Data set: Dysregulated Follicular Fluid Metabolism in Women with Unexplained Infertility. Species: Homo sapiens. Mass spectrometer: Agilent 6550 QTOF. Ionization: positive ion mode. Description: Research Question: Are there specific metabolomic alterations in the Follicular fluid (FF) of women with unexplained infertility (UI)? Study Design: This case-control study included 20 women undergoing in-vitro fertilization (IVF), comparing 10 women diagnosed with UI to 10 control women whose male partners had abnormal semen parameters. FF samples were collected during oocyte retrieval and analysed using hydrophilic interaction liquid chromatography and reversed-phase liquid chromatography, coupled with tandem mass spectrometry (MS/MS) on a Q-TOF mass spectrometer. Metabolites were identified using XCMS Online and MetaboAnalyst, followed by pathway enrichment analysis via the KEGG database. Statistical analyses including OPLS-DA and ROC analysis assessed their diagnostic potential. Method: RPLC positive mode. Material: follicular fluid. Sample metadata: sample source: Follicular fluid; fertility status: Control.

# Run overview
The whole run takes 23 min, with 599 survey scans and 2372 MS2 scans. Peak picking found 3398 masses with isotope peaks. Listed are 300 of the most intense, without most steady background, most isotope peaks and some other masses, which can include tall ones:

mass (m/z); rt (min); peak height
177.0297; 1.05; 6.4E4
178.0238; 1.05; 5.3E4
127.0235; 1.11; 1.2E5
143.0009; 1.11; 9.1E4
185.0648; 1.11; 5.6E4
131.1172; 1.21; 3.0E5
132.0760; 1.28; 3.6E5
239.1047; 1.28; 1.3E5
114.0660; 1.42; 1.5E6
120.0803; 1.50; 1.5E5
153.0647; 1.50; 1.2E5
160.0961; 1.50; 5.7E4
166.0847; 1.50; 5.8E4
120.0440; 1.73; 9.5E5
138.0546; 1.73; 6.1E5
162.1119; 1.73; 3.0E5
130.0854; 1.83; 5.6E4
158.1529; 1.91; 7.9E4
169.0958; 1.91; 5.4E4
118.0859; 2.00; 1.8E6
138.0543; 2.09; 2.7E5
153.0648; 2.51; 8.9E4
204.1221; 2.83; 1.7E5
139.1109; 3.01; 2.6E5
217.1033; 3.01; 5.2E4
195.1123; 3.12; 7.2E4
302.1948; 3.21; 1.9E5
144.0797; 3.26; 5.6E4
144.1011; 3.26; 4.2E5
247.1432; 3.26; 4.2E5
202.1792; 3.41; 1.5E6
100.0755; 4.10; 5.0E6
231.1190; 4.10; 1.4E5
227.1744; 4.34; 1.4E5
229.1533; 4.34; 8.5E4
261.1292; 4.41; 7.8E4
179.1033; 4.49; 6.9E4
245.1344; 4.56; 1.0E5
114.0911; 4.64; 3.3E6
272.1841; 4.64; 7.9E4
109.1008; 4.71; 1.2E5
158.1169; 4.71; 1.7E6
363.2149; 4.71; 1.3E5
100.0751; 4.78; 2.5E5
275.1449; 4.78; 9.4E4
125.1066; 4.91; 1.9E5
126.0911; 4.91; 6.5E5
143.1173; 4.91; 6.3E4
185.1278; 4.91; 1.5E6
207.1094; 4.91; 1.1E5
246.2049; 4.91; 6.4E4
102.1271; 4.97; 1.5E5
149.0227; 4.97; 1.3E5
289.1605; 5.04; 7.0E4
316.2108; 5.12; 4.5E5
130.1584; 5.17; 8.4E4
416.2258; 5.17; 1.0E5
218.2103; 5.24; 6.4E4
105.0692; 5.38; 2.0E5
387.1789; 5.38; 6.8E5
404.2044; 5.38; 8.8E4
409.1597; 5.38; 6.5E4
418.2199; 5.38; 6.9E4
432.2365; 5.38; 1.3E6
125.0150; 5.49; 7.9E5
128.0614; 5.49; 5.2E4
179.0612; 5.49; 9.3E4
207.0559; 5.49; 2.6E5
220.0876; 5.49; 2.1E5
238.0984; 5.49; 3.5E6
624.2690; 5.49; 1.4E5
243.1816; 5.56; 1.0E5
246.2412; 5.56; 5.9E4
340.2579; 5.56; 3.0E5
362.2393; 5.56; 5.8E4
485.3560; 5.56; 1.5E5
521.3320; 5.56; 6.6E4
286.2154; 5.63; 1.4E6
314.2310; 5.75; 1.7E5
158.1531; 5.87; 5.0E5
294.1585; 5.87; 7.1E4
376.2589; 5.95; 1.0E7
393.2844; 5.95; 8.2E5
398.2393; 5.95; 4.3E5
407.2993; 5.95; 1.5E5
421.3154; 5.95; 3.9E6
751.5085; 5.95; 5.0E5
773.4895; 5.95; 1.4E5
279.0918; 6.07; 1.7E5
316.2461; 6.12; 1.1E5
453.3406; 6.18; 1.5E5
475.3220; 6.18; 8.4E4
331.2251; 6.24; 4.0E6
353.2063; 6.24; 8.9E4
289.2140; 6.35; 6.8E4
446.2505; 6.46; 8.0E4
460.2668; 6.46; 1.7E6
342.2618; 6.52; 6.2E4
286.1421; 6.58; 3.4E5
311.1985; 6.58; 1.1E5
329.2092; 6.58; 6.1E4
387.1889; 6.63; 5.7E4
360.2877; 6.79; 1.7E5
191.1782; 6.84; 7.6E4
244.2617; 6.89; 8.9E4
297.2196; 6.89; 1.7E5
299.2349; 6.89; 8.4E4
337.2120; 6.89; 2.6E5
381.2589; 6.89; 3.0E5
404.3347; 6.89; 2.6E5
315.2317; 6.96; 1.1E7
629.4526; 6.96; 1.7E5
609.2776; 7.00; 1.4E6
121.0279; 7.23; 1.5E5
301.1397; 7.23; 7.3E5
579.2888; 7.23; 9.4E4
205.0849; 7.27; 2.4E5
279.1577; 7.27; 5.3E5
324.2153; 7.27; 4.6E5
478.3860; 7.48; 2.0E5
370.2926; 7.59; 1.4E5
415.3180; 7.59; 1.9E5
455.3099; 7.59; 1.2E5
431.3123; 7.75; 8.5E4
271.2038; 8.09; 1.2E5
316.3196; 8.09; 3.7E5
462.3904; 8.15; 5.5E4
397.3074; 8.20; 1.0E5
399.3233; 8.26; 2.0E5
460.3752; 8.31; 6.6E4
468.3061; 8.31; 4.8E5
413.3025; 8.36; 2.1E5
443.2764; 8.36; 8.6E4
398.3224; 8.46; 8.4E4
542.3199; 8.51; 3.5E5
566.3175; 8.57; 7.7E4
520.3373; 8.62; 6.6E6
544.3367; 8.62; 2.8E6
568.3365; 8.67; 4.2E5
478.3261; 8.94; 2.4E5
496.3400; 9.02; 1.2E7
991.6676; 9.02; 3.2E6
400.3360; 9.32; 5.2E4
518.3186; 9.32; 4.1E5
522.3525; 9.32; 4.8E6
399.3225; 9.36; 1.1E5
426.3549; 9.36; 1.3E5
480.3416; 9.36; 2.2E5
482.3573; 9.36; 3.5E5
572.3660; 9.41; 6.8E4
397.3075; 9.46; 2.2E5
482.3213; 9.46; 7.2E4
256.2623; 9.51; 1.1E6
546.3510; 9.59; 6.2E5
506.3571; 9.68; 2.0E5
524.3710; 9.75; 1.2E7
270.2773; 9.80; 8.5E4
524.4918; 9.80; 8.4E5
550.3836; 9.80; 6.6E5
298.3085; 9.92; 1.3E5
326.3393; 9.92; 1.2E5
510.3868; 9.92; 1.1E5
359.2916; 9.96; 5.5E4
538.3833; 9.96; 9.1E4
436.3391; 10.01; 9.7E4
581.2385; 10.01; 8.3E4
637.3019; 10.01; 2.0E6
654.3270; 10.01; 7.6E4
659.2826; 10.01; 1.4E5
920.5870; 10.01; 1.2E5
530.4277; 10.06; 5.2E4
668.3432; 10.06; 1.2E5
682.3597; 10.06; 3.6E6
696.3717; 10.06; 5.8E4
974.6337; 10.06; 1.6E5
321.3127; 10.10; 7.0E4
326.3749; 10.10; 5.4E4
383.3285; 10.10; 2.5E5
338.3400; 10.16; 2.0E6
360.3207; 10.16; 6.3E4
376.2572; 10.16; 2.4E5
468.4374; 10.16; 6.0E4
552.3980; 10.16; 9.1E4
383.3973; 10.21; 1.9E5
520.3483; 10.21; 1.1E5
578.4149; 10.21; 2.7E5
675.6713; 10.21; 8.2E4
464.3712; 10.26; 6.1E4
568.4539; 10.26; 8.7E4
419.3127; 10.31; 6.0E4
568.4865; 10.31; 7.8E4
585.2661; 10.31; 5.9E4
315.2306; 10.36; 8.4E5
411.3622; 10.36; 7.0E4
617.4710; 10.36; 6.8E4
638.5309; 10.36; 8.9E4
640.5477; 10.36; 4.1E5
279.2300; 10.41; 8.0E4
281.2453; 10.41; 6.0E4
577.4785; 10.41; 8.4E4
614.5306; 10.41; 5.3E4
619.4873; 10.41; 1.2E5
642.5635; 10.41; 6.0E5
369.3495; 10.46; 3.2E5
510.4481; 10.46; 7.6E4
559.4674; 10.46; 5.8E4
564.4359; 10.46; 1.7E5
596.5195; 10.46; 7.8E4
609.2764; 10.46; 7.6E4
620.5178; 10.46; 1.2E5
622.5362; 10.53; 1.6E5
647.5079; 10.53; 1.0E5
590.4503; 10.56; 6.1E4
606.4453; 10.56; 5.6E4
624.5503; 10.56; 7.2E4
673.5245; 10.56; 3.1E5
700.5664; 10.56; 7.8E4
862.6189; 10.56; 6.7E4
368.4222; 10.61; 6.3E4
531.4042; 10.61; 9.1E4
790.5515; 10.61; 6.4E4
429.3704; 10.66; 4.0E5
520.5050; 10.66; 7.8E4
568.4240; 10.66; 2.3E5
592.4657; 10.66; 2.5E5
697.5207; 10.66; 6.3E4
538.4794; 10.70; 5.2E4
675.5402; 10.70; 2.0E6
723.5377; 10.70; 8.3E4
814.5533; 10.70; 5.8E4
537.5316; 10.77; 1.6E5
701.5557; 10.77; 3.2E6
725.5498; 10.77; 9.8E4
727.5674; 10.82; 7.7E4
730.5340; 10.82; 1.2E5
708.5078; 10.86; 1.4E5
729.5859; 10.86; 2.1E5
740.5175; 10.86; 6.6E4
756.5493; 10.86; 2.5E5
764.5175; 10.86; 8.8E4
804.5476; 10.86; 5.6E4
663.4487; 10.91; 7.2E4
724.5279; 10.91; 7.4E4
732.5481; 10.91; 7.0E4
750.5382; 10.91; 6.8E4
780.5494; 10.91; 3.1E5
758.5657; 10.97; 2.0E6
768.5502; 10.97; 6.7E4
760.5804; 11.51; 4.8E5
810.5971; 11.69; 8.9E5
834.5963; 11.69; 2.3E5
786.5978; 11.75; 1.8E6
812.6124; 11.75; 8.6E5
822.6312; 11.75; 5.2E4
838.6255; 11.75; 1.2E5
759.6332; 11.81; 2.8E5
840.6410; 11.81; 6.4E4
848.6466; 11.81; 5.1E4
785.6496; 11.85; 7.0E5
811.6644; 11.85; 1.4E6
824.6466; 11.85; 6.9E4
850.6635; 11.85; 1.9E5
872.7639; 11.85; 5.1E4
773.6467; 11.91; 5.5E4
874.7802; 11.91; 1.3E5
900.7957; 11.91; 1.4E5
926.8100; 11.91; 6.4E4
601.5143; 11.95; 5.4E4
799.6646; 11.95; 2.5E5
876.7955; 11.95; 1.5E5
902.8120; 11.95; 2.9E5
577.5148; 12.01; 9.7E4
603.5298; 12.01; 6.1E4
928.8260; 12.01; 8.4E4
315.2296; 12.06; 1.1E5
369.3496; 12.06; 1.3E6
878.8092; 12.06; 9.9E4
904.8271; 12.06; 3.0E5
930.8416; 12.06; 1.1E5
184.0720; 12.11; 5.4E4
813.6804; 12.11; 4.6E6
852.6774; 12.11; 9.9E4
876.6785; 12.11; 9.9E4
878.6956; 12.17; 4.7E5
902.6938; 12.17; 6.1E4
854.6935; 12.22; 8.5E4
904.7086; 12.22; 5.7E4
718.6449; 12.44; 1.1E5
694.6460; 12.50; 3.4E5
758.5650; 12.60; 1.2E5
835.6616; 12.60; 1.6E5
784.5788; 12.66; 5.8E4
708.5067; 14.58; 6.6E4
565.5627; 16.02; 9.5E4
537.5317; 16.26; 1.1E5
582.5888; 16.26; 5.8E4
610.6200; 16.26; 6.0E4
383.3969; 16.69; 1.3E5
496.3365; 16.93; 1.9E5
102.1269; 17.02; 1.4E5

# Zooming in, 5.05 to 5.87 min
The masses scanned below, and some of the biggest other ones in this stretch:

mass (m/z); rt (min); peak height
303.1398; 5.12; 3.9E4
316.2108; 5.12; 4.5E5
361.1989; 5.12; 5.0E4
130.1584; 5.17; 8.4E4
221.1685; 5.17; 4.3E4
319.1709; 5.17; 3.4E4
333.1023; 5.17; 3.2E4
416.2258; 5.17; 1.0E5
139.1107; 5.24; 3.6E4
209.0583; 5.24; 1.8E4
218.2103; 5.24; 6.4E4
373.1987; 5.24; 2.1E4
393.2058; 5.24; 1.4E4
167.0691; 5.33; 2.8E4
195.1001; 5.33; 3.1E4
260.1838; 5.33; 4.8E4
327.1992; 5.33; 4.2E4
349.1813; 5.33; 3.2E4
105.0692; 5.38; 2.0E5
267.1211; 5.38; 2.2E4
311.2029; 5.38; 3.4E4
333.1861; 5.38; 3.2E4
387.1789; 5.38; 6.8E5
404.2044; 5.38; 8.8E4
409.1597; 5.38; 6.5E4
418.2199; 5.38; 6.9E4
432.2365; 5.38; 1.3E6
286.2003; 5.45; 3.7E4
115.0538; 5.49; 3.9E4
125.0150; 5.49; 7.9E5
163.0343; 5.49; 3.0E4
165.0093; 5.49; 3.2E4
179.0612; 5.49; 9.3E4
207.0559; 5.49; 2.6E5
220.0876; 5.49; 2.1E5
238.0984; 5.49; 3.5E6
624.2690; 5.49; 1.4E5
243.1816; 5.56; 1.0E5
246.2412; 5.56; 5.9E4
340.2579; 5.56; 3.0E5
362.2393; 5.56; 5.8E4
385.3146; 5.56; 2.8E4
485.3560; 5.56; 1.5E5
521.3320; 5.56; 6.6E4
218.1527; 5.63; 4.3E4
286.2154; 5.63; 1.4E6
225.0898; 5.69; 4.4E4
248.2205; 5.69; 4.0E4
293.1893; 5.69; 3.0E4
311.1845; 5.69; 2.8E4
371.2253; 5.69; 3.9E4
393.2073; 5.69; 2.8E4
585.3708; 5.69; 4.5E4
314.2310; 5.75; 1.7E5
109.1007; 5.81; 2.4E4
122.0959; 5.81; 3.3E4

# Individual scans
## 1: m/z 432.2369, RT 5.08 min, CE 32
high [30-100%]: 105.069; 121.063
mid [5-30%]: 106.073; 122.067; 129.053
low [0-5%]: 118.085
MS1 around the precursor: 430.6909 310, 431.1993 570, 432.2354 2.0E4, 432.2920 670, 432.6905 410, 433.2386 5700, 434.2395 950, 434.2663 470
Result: Ion C24H34NO6+, likely [M+NH4]+ of C24H30O6; structure open. Estimated probability 0.98.
Fragment ions: 105.069 C8H9+ | 121.063 C8H9O+ | 129.053 C6H9O3+

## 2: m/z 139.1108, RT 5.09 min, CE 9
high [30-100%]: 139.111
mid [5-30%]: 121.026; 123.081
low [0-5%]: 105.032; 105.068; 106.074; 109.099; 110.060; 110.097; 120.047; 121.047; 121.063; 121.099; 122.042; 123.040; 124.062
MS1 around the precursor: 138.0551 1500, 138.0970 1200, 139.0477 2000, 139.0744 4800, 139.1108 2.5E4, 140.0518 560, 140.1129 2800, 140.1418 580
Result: Ion formula C9H15O+; adduct and structure open. This ion alone may not settle the call.

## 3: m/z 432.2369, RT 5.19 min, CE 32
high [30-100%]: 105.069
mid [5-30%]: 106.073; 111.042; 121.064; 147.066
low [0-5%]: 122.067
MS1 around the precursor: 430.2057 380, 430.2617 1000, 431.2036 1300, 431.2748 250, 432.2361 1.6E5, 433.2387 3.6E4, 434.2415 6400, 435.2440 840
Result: Ion C24H34NO6+, likely [M+NH4]+ of C24H30O6; structure open. Estimated probability 0.99.
Fragment ions: 105.069 C8H9+ | 111.042 C6H7O2+ | 121.064 C8H9O+

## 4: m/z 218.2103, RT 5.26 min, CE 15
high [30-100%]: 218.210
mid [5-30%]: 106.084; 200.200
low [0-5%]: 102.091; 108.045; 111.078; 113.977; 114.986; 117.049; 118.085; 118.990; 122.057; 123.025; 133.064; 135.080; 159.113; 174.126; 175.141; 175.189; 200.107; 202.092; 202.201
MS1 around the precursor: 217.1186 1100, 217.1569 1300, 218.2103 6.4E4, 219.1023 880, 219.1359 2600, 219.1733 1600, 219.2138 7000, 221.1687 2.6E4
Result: Ion formula C12H28NO2+; adduct and structure open.

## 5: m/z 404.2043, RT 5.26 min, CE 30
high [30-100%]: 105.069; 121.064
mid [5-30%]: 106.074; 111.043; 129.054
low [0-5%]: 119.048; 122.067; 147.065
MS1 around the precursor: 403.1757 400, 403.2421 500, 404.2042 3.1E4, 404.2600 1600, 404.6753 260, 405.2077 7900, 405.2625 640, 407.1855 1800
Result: Ion C22H30NO6+, likely [M+NH4]+ of C22H26O6; structure open. Estimated probability 0.95.
Chance of each structure for C22H26O6 [M+NH4]+: 47% Cc1ccc(C2OC3COC(c4ccc(C)cc4)OC3C(C(O)CO)O2)cc1 | 9% Cc1ccc(C2OCC(C(O)C(O)C3COC(c4ccc(C)cc4)O3)O2)cc1 | 4% Cc1ccccc1C1OC2COC(c3ccccc3C)OC2C(C(O)CO)O1 | 3% Cc1ccc(C2OCC(C3OC(c4ccc(C)cc4)OC3C(O)CO)O2)cc1 | 37% none of these
Fragment ions: 105.069 C8H9+ | 111.043 C6H7O2+ | 121.064 C8H9O+ | 129.054 C6H9O3+

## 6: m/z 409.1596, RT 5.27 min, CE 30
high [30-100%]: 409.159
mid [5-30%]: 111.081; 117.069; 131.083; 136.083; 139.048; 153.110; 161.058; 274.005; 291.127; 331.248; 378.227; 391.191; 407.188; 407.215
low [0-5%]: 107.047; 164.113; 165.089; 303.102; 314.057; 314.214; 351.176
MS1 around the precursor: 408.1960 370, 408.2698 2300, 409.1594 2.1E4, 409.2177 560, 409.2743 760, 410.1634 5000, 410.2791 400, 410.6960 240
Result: Comes out with scan 5, and together they fit one molecule, C22H26O6, as [M+NH4]+ there and [M+Na]+ here. The ion is then C22H26NaO6+.

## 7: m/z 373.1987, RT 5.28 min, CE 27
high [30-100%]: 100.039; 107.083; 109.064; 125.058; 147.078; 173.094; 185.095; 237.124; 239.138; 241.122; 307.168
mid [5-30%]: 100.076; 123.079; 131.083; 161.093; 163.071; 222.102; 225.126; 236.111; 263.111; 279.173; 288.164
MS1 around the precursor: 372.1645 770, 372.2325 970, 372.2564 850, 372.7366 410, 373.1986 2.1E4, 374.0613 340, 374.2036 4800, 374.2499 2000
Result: By mass alone: 100.076 C5H10NO+, 100.039 C4H6NO2+.

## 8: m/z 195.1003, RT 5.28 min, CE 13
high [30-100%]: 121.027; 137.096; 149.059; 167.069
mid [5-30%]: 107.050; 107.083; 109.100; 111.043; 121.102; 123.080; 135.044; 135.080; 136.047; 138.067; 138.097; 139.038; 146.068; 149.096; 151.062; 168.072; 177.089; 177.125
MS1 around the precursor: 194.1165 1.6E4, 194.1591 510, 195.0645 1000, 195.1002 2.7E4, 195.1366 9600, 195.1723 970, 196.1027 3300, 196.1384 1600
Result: Ion formula C11H15O3+; adduct and structure open. Estimated probability 0.99.
Fragment ions: 109.100 C8H13+ (C3H2O3 lost) | 111.043 C6H7O2+ (C5H8O lost) | 121.027 C7H5O2+ (C4H10O lost) | 123.080 C8H11O+ (C3H4O2 lost) | 135.044 C8H7O2+ (C3H8O lost) | 135.080 C9H11O+ (C2H4O2 lost) | 137.096 C9H13O+ (C2H2O2 lost) | 138.067 C8H10O2+• | 139.038 C7H7O3+ (C4H8 lost) | 149.059 C9H9O2+ (C2H6O lost) | 149.096 C10H13O+ (CH2O2 lost) | 167.069 C9H11O3+ (C2H4 lost) | 177.089 C11H13O2+ (H2O lost)

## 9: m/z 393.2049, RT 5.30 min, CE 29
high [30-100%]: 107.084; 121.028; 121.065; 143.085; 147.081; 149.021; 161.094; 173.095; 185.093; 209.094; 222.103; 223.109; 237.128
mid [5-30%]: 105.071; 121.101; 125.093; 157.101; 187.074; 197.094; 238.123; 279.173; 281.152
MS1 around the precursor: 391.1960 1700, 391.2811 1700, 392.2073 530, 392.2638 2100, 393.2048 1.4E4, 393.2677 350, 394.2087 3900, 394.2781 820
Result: [M+H]+ of C22H29FO5; probably Dexamethasone, CC1CC2C3CCC4=CC(=O)C=CC4(C)C3(F)C(O)CC2(C)C1(O)C(=O)CO or a near isomer. Estimated probability 0.86. Class: Steroids and steroid derivatives.
Chance of each structure for C22H29FO5 [M+H]+: 44% Dexamethasone, CC1CC2C3CCC4=CC(=O)C=CC4(C)C3(F)C(O)CC2(C)C1(O)C(=O)CO | 7% CC1CC2C3CCC(O)(C(=O)CO)C3(C)CC(O)C2(F)C2(C)C=CC(=O)C=C12 | 6% CC1CC2C3CCC4=CC(=O)C=CC4(C)C3(F)C(O)CC2(C)C(=O)C1(O)CO | 6% CC1CC2C3(F)CCC4=CC(=O)C=CC4(C)C3C(O)CC2(C)C1(O)C(=O)CO | 6% Paramethasone, CC1CC2C3CC(F)C4=CC(=O)C=CC4(C)C3C(O)CC2(C)C1(O)C(=O)CO | 31% none of these
Fragment ions: 105.071 C5H10FO+ | 107.084 C8H11+ | 147.081 C7H12FO2+ | 149.021 C8H5O3+ | 173.095 C12H13O+ | 197.094 C14H13O+ (C8H17FO4 lost) | 209.094 C15H13O+ | 222.103 C13H15FO2+• | 237.128 C14H18FO2+ (C8H12O3 lost)

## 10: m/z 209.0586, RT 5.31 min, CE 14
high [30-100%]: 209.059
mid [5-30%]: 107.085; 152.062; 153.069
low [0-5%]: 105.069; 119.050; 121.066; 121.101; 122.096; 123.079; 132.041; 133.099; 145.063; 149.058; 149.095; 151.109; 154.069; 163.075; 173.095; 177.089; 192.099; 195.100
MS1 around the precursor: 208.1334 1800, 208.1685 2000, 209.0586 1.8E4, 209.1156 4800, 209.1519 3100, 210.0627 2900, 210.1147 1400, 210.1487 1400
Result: [M+H]+ of C14H8O2; best candidate, uncertain: Phenanthrenequinone, O=C1C(=O)c2ccccc2-c2ccccc21.

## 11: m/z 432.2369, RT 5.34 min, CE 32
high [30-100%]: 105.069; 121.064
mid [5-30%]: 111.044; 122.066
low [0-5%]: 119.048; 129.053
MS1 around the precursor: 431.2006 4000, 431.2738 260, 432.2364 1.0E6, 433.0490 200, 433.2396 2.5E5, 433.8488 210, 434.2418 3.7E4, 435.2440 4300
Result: Ion C24H34NO6+, likely [M+NH4]+ of C24H30O6; structure open. Estimated probability 0.99.
Fragment ions: 105.069 C8H9+ | 111.044 C6H7O2+ | 121.064 C8H9O+

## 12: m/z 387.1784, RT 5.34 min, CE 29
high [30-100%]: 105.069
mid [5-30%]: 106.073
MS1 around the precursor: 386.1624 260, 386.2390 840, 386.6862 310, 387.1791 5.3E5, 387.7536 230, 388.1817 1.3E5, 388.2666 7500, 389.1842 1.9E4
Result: Comes out with scan 5, and the two masses fit one molecule, C22H26O6, as [M+NH4]+ there and [M+H]+ here. [M+H]+ of C22H26O6; best candidate, uncertain: Cc1ccc(C2OC3COC(c4ccc(C)cc4)OC3C(C(O)CO)O2)cc1. Estimated probability 0.51.
Chance of each structure for C22H26O6 [M+H]+: 51% Cc1ccc(C2OC3COC(c4ccc(C)cc4)OC3C(C(O)CO)O2)cc1 | 5% Cc1ccc(C2OCC(C3OC(c4ccc(C)cc4)OC3C(O)CO)O2)cc1 | 4% Cc1ccc(C2OCC(C(O)C(O)C3COC(c4ccc(C)cc4)O3)O2)cc1 | 40% none of these
Fragment ions: 105.069 C8H9+

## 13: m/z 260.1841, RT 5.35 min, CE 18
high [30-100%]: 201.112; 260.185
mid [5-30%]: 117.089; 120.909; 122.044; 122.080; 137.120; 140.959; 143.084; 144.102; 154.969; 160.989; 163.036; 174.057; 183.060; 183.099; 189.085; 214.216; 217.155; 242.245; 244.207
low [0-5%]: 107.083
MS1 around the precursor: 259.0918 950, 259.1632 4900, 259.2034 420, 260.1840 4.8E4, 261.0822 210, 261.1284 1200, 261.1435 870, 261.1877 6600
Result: Tentative composition C13H26NO4+.

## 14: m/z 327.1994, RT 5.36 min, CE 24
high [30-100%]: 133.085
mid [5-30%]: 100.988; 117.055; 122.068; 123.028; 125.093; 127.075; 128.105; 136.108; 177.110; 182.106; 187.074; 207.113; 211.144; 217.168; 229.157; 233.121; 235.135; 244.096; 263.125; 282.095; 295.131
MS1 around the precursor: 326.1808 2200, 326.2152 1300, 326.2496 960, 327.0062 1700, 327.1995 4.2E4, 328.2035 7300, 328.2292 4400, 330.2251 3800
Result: [M+H]+ of C14H30O8; best candidate, uncertain: heptaethylene glycol, OCCOCCOCCOCCOCCOCCOCCO.

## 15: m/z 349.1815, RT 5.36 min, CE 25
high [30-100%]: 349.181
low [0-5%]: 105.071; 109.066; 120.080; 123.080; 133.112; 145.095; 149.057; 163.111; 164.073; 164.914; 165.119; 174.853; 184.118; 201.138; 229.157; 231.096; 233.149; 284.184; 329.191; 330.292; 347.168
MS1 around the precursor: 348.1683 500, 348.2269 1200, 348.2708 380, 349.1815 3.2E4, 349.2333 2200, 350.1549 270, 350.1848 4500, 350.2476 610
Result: Comes out with scan 14, and together they fit one molecule, C14H30O8, as [M+H]+ there and [M+Na]+ here. Going by this scan only: By mass alone: 163.111 C11H15O+, 123.080 C8H11O+, 120.080 C8H10N+.

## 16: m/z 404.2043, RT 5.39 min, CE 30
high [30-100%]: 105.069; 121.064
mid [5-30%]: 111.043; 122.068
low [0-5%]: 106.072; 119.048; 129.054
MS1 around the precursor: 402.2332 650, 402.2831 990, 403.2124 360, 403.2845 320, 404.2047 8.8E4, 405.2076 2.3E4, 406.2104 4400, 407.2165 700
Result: Comes out with scan 12, and together they fit one molecule, C22H26O6, as [M+H]+ there and [M+NH4]+ here. The ion is then C22H30NO6+.
Chance of each structure for C22H26O6 [M+NH4]+: 47% Cc1ccc(C2OC3COC(c4ccc(C)cc4)OC3C(C(O)CO)O2)cc1 | 9% Cc1ccc(C2OCC(C(O)C(O)C3COC(c4ccc(C)cc4)O3)O2)cc1 | 4% Cc1ccccc1C1OC2COC(c3ccccc3C)OC2C(C(O)CO)O1 | 3% Cc1ccc(C2OCC(C3OC(c4ccc(C)cc4)OC3C(O)CO)O2)cc1 | 37% none of these
Fragment ions: 105.069 C8H9+ | 111.043 C6H7O2+ | 121.064 C8H9O+

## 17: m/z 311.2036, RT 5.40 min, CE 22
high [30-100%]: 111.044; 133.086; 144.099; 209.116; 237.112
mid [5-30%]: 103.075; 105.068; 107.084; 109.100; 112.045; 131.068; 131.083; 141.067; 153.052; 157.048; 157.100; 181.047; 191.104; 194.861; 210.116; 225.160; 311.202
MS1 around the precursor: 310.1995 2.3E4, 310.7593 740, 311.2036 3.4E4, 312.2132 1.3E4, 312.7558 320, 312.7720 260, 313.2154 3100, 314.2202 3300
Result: Tentative composition C17H28NO4+. The selected precursor is its M+1 isotope peak.

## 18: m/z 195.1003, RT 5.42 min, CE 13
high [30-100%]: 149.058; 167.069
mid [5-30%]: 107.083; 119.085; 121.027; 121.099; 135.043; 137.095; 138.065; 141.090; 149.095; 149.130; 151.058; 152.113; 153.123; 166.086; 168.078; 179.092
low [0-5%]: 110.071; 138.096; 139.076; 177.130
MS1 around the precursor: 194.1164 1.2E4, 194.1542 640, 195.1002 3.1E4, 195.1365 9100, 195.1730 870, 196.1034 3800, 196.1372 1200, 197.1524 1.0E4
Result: Ion C11H15O3+, likely [M+H]+ of C11H14O3; structure open. Estimated probability 0.92.
Fragment ions: 119.085 C9H11+ (C2H4O3 lost) | 121.027 C7H5O2+ (C4H10O lost) | 135.043 C8H7O2+ (C3H8O lost) | 137.095 C9H13O+ (C2H2O2 lost) | 141.090 C8H13O2+ (C3H2O lost) | 149.058 C9H9O2+ (C2H6O lost) | 149.095 C10H13O+ (CH2O2 lost) | 167.069 C9H11O3+ (C2H4 lost)

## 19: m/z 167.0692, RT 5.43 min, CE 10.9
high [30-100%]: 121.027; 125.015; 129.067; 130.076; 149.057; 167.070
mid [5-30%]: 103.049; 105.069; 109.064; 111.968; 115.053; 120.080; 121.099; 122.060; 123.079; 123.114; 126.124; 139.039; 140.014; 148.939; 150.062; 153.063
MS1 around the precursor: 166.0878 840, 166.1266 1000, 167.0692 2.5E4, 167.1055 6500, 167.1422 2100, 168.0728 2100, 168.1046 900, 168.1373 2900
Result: Comes out with scan 18, which has this ion among its fragments, so it may be a piece formed before the scan. Going by this scan only: Neutral losses: H2O to 149.057, C2H4 to 139.039, CO2 to 123.079, C2H6O to 121.027. By mass alone: 139.039 C7H7O3+, 115.053 C9H7+, 105.069 C8H9+.

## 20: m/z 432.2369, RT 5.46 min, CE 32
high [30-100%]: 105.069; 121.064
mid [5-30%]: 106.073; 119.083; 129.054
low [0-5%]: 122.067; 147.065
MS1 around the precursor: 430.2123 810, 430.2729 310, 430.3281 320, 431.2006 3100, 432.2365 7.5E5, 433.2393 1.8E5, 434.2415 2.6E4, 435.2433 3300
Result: Ion C24H34NO6+, likely [M+NH4]+ of C24H30O6; structure open. Estimated probability 0.99.
Fragment ions: 105.069 C8H9+ | 121.064 C8H9O+ | 129.054 C6H9O3+ | 147.065 C6H11O4+

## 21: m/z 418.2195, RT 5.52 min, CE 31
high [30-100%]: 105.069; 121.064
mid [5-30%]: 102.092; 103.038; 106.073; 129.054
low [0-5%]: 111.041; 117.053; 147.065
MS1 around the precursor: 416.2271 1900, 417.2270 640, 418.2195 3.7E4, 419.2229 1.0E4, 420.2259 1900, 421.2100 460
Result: Ion C23H32NO6+, likely [M+NH4]+ of C23H28O6; structure open. Estimated probability 0.72.
Chance of each structure for C23H28O6 [M+NH4]+: 8% Cc1ccc(C2OC(C(O)CO)C3OC(c4ccc(C)cc4)OC(C)C3O2)cc1 (in silico) | 4% Cc1ccc(C2COC3COC(c4ccc(C)cc4)OC3C(C(O)CO)O2)cc1 | 4% Cc1ccc(C2OC3COC(c4ccc(C)c(C)c4)OC3C(C(O)CO)O2)cc1 | 84% none of these
Fragment ions: 103.038 C4H7O3+ | 105.069 C8H9+ | 117.053 C5H9O3+ | 121.064 C8H9O+ | 129.054 C6H9O3+ | 147.065 C6H11O4+

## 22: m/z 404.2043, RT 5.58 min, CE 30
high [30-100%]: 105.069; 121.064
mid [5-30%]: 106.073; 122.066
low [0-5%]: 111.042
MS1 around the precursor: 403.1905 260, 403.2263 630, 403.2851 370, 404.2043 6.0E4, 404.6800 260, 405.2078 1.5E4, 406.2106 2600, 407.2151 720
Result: This mass peaks at the same time as that of scan 12, and the two masses fit one molecule, C22H26O6, as [M+H]+ there and [M+NH4]+ here. That would make the ion C22H30NO6+.
Chance of each structure for C22H26O6 [M+NH4]+: 47% Cc1ccc(C2OC3COC(c4ccc(C)cc4)OC3C(C(O)CO)O2)cc1 | 9% Cc1ccc(C2OCC(C(O)C(O)C3COC(c4ccc(C)cc4)O3)O2)cc1 | 4% Cc1ccccc1C1OC2COC(c3ccccc3C)OC2C(C(O)CO)O1 | 3% Cc1ccc(C2OCC(C3OC(c4ccc(C)cc4)OC3C(O)CO)O2)cc1 | 37% none of these
Fragment ions: 105.069 C8H9+ | 121.064 C8H9O+

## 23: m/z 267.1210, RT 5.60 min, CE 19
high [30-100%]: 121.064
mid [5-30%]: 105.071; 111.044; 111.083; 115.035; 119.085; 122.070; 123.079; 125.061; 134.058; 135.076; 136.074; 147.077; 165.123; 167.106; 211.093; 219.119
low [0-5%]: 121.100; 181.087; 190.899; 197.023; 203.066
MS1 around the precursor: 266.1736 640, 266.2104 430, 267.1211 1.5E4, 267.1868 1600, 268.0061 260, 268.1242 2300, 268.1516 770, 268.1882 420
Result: Ion formula C14H19O5+; adduct and structure open. Estimated probability 0.92.
Fragment ions: 119.085 C9H11+ (C5H8O5 lost) | 121.064 C8H9O+ (C6H10O4 lost) | 121.100 C9H13+ (C5H6O5 lost) | 123.079 C8H11O+ (C6H8O4 lost) | 167.106 C10H15O2+ (C4H4O3 lost)

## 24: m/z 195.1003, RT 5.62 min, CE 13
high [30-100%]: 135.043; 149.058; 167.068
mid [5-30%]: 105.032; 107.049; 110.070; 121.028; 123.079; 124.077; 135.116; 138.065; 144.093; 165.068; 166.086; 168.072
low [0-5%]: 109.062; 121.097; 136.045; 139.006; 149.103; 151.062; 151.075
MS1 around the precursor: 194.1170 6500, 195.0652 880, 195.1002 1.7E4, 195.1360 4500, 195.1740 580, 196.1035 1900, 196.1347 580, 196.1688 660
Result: Ion formula C11H15O3+; adduct and structure open. Estimated probability 0.95.
Fragment ions: 105.032 C7H5O+ (C4H10O2 lost) | 107.049 C7H7O+ (C4H8O2 lost) | 121.028 C7H5O2+ (C4H10O lost) | 123.079 C8H11O+ (C3H4O2 lost) | 135.043 C8H7O2+ (C3H8O lost) | 167.068 C9H11O3+ (C2H4 lost)

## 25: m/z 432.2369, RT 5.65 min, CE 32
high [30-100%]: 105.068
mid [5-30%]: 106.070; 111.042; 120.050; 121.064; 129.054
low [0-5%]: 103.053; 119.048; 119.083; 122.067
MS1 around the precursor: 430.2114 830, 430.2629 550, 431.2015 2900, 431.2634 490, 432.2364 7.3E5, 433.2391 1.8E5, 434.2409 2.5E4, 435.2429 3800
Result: Ion C24H34NO6+, likely [M+NH4]+ of C24H30O6; structure open. Estimated probability 0.98.
Fragment ions: 105.068 C8H9+ | 111.042 C6H7O2+ | 121.064 C8H9O+ | 129.054 C6H9O3+

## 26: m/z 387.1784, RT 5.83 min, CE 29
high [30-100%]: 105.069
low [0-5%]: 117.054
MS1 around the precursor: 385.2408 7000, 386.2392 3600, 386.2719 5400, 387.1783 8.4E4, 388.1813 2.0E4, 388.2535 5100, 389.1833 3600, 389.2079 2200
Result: This mass peaks at the same time as that of scan 5, and the two masses fit one molecule, C22H26O6, as [M+NH4]+ there and [M+H]+ here. So this ion is probably C22H27O6+.
Chance of each structure for C22H26O6 [M+H]+: 51% Cc1ccc(C2OC3COC(c4ccc(C)cc4)OC3C(C(O)CO)O2)cc1 | 5% Cc1ccc(C2OCC(C3OC(c4ccc(C)cc4)OC3C(O)CO)O2)cc1 | 4% Cc1ccc(C2OCC(C(O)C(O)C3COC(c4ccc(C)cc4)O3)O2)cc1 | 40% none of these
Fragment ions: 105.069 C8H9+ | 117.054 C5H9O3+

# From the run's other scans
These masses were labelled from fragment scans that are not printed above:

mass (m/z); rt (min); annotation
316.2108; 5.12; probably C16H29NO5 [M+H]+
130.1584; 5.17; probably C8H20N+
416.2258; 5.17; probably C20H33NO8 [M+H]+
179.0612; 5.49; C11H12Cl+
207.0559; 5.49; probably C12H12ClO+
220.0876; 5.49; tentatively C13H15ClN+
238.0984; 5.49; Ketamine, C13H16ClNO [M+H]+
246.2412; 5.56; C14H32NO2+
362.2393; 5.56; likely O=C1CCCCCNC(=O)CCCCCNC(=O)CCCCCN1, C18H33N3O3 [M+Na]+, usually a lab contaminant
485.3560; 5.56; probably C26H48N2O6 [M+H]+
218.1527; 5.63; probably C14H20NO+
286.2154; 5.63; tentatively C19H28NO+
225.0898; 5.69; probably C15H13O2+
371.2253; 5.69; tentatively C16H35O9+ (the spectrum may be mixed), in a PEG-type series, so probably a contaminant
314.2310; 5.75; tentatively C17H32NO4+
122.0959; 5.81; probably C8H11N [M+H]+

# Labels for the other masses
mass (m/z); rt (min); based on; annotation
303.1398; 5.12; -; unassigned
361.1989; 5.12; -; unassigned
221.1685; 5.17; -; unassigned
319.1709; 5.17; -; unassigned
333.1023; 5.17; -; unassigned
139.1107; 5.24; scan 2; probably C9H15O+
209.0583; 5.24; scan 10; tentatively Phenanthrenequinone, C14H8O2 [M+H]+
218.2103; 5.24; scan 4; probably C12H28NO2+
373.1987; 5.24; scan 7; unassigned
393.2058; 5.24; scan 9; likely Dexamethasone or an isomer, C22H29FO5 [M+H]+
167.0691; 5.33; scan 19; unassigned
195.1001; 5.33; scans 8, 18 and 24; probably C11H14O3 [M+H]+
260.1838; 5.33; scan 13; tentatively C13H26NO4+
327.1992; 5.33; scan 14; tentatively heptaethylene glycol, C14H30O8 [M+H]+, usually a lab contaminant
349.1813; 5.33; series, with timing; probably [M+Na]+ of the molecule that gives 327.1992 (tentatively heptaethylene glycol), usually a lab contaminant
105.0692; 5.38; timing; probably an in-source fragment of the molecule that gives 387.1789 (C22H26O6)
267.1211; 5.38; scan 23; C14H19O5+
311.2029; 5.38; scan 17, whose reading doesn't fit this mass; unassigned
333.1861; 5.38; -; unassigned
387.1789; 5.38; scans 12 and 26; tentatively Cc1ccc(C2OC3COC(c4ccc(C)cc4)OC3C(C(O)CO)O2)cc1, C22H26O6 [M+H]+
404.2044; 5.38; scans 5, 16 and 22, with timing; probably [M+NH4]+ of the molecule that gives 387.1789 (C22H26O6)
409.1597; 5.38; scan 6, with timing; probably [M+Na]+ of the molecule that gives 387.1789 (C22H26O6)
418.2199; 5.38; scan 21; probably C23H28O6 [M+NH4]+
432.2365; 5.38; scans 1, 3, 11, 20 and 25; probably C24H30O6 [M+NH4]+
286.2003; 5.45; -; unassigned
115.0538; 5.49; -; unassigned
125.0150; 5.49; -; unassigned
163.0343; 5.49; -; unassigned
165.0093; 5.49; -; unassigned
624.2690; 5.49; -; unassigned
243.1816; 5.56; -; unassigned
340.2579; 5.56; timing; probably [M+H]+ of the molecule that gives 362.2393 (likely O=C1CCCCCNC(=O)CCCCCNC(=O)CCCCCN1), usually a lab contaminant
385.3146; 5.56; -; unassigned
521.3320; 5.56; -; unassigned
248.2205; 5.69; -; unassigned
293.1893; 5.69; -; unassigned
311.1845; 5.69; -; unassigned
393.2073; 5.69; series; likely a PEG-type polymer or detergent, in a series with steps of C2H4O
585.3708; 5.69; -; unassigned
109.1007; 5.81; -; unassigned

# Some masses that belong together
- At 5.33 min, 2 masses probably come from one molecule, tentatively heptaethylene glycol (C14H30O8), usually a lab contaminant: 327.1992 [M+H]+ and 349.1813 [M+Na]+.
- At 5.38 min, 4 masses probably come from one molecule, tentatively Cc1ccc(C2OC3COC(c4ccc(C)cc4)OC3C(C(O)CO)O2)cc1 (C22H26O6): 387.1789 [M+H]+, 409.1597 [M+Na]+, 404.2044 [M+NH4]+ and 105.0692 fragment.
- At 5.56 min, 2 masses probably come from one molecule, likely O=C1CCCCCNC(=O)CCCCCNC(=O)CCCCCN1 (C18H33N3O3), usually a lab contaminant: 362.2393 [M+Na]+ and 340.2579 [M+H]+.